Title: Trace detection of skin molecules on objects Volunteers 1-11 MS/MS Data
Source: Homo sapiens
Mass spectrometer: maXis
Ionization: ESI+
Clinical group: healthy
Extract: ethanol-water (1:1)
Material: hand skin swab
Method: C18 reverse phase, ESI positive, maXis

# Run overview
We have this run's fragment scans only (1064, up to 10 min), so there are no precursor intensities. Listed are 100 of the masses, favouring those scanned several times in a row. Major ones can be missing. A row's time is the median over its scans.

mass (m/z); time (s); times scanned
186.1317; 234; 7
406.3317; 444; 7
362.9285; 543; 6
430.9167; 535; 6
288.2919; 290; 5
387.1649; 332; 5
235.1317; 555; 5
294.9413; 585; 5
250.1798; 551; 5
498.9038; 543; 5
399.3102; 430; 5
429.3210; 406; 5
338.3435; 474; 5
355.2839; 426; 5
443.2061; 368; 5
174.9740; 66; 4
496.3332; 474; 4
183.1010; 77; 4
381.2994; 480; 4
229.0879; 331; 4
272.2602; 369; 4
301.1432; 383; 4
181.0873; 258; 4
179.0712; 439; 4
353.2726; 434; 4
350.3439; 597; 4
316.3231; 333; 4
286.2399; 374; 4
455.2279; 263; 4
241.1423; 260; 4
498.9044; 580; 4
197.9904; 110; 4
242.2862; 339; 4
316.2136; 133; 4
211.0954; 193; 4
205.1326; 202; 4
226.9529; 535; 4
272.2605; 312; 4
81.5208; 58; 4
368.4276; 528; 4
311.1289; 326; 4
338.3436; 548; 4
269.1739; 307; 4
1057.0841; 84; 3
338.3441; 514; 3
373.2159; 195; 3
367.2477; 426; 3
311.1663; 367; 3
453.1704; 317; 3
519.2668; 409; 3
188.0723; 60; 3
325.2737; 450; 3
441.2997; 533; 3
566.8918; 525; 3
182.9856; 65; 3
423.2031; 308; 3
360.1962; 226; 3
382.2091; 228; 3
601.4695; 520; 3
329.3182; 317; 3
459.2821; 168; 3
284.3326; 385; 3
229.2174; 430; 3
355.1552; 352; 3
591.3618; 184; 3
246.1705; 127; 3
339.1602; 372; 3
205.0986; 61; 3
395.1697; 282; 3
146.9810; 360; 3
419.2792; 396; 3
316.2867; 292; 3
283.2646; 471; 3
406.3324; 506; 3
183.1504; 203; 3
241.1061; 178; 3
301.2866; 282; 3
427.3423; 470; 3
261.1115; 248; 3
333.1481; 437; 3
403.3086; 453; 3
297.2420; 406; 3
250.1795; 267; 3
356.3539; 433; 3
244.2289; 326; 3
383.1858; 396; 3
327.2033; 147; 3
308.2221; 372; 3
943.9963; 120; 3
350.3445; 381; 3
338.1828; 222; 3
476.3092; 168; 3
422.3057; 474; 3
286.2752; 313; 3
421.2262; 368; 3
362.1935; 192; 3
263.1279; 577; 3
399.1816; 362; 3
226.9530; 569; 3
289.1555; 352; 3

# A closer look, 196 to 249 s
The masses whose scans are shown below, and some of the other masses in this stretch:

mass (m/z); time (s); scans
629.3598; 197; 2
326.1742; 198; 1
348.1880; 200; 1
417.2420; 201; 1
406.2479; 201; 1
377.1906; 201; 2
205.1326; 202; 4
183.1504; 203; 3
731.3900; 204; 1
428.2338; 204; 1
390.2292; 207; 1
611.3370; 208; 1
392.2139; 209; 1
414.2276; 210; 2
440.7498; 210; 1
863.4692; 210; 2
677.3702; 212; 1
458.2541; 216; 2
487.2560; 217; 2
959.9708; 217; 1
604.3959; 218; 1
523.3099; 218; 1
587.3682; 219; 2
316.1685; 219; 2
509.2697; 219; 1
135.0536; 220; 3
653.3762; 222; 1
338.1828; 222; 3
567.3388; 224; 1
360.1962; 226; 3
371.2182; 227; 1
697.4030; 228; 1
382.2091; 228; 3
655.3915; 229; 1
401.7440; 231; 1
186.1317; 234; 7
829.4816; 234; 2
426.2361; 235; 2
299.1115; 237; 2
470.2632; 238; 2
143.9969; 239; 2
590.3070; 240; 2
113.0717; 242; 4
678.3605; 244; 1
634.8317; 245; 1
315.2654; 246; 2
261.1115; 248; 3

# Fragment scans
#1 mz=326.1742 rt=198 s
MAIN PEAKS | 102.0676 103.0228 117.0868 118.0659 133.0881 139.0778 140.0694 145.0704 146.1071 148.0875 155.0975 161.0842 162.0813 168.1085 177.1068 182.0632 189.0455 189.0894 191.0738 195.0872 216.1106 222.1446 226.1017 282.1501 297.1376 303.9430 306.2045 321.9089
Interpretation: Tentative composition C15H24N3O5+. The call may need more than this one scan.

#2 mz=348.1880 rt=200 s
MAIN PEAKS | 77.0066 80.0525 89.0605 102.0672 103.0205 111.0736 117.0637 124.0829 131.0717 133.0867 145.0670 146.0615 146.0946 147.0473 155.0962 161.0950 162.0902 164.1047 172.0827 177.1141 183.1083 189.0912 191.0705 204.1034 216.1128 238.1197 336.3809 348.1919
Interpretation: Small ions: 133.0867 C6H13O3+, 89.0605 C4H9O2+.

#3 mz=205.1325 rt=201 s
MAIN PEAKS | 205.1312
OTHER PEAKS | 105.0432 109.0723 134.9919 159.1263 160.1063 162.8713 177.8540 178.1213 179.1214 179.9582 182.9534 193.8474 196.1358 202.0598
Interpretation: Tentative composition C10H18N2NaO+. This scan alone may not settle the call.

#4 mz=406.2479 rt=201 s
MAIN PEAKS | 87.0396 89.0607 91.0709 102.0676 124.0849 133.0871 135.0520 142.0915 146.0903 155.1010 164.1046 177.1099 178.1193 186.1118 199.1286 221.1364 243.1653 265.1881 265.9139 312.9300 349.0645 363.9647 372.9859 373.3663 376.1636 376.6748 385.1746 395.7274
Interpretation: Small ions: 89.0607 C4H9O2+.

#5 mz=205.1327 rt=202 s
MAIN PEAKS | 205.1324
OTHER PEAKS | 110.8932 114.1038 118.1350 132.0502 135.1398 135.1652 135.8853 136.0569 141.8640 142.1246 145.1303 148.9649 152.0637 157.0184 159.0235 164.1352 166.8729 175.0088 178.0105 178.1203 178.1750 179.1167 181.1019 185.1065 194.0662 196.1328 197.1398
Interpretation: Tentative composition C10H18N2NaO+. This scan alone may not settle the call.
Assigned peaks:
- m/z 178.1203 C9H17NNaO+ (HCN lost)
- m/z 205.1324 C10H18N2NaO+ precursor

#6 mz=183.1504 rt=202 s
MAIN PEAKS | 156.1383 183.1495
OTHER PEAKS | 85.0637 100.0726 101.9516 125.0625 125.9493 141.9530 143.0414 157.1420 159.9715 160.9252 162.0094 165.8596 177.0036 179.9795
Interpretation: Likely formula C10H18N2O ([M+H]+, ion C10H19N2O+). This scan alone may not settle the call.
Assigned peaks:
- m/z 85.0637 C5H9O+ (C5H10N2 lost)
- m/z 156.1383 C9H18NO+ (HCN lost)
- m/z 183.1495 C10H19N2O+ precursor

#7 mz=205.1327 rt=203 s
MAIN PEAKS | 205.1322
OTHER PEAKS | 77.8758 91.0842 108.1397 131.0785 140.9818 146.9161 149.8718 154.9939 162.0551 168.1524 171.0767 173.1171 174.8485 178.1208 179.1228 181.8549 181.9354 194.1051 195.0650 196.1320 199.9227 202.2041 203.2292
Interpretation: Appears at about the same time as scan 6, and together they fit one molecule, C10H18N2O, as [M+H]+ there and [M+Na]+ here. That would make the ion C10H18N2NaO+.

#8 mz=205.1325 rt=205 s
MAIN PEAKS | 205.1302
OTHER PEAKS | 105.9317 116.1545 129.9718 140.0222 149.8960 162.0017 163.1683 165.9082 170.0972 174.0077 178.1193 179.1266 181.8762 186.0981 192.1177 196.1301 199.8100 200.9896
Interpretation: Comes out with scan 6, and together they fit one molecule, C10H18N2O, as [M+H]+ there and [M+Na]+ here. That would make the ion C10H18N2NaO+.

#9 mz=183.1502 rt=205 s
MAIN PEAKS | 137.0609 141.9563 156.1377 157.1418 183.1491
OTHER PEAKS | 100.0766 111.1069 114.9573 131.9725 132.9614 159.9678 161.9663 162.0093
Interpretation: The ion is C10H19N2O+. This scan alone may not settle the call. Much of the strong signal is not assigned to this ion.

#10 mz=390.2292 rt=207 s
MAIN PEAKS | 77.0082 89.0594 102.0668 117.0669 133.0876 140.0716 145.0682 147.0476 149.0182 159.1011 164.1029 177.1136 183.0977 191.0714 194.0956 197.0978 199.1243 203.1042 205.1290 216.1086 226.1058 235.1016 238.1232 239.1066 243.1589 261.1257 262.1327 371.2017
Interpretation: Small ions: 140.0716 C7H10NO2+, 89.0594 C4H9O2+.

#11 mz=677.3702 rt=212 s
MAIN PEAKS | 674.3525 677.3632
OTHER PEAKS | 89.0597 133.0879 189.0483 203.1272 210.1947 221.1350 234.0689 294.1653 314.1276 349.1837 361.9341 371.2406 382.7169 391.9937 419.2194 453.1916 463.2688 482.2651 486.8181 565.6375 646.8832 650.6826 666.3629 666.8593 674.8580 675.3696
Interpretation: Small ions: 89.0597 C4H9O2+.

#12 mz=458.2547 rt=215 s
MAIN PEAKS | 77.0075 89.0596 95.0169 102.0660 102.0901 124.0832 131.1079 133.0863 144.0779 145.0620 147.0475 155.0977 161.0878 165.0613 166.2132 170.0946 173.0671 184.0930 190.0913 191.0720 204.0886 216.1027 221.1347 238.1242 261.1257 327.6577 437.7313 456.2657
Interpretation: Small ions: 133.0863 C6H13O3+, 89.0596 C4H9O2+.

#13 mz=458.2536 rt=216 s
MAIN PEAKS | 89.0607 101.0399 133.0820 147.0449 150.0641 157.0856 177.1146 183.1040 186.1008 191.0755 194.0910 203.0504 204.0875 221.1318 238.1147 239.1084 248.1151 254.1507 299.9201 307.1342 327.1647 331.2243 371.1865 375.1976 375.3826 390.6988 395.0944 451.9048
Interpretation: Small ions: 89.0607 C4H9O2+.

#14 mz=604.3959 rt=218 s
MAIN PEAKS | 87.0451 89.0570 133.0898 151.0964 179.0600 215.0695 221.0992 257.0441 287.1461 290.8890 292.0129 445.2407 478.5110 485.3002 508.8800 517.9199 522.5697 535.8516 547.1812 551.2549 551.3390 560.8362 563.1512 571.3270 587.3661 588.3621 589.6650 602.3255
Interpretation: Tentative composition C27H58NO13+. The call may need more than this one scan. Much of the strong signal is not assigned to this ion.

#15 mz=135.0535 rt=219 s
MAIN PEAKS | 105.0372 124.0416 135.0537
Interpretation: Tentative composition C5H8N2NaO+. Another ion of the same compound would help confirm this.

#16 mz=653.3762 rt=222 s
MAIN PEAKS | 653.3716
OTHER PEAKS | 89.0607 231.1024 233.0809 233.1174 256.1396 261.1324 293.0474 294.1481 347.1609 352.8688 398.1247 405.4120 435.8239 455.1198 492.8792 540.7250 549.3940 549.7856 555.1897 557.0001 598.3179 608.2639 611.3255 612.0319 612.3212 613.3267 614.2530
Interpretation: Neutral losses: C3H6 to 611.3255. Small ions: 89.0607 C4H9O2+.

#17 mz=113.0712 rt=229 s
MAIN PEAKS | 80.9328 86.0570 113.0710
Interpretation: Tentative composition C5H9N2O+. This scan alone may not settle the call. Much of the strong signal is not assigned to this ion.

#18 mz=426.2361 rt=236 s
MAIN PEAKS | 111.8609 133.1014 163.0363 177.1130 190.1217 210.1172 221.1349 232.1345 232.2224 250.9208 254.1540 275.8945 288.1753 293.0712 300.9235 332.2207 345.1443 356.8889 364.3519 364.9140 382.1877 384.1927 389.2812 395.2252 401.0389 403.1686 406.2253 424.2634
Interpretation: Neutral losses: HF to 406.2253. Small ions: 133.1014 C10H13+.

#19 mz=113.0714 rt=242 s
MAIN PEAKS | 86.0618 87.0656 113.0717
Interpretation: Tentative composition C5H9N2O+. This scan alone may not settle the call. Much of the strong signal is not assigned to this ion.

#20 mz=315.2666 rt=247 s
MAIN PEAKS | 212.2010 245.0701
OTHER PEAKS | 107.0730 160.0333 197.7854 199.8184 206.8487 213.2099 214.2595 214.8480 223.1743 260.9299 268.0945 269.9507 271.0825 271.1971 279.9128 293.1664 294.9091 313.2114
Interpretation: The ion is C17H35N2O3+. This scan alone may not settle the call. Much of the strong signal is not assigned to this ion.

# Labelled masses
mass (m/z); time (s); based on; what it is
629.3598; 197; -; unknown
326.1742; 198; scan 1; tentatively C15H24N3O5+
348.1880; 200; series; probably an ethoxylated polymer, one of a series with steps of C2H4O
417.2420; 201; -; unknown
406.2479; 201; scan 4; unknown
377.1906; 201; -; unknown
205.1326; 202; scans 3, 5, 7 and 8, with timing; probably [M+Na]+ of the molecule that gives 183.1504 (C10H18N2O)
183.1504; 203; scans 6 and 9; probably C10H18N2O [M+H]+
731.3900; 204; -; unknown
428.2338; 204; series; probably an ethoxylated polymer, one of a series with steps of C2H4O
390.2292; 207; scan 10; unknown
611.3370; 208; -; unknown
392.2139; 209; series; probably an ethoxylated polymer, one of a series with steps of C2H4O
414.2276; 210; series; probably an ethoxylated polymer, one of a series with steps of C2H4O
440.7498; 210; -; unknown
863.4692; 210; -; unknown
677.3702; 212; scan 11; unknown
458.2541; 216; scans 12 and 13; unknown
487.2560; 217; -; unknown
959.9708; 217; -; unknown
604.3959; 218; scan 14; tentatively C27H58NO13+ (the spectrum may be mixed)
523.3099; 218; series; probably an ethoxylated polymer, one of a series with steps of C2H4O
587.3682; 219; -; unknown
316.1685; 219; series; probably an ethoxylated polymer, one of a series with steps of C2H4O
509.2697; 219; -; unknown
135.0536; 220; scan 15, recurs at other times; tentatively C5H8N2NaO+ (perhaps background, or a peak's tail)
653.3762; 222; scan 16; unknown
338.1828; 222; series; probably an ethoxylated polymer, one of a series with steps of C2H4O
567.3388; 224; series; probably an ethoxylated polymer, one of a series with steps of C2H4O
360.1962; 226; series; probably an ethoxylated polymer, one of a series with steps of C2H4O
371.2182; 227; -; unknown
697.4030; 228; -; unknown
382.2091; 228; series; probably an ethoxylated polymer, one of a series with steps of C2H4O
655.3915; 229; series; probably an ethoxylated polymer, one of a series with steps of C2H4O
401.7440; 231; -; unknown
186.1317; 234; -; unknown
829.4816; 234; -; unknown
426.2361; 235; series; probably an ethoxylated polymer, one of a series with steps of C2H4O
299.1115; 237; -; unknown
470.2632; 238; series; probably an ethoxylated polymer, one of a series with steps of C2H4O
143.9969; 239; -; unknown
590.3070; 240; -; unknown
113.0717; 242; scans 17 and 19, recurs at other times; tentatively C5H9N2O+ (the spectrum may be mixed) (perhaps background, or a peak's tail)
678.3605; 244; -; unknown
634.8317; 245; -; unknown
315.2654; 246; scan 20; probably C17H35N2O3+ (the spectrum may be mixed)
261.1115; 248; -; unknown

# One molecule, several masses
- At 203 s, 2 masses probably come from one molecule, C10H18N2O: 183.1504 [M+H]+ and 205.1326 [M+Na]+.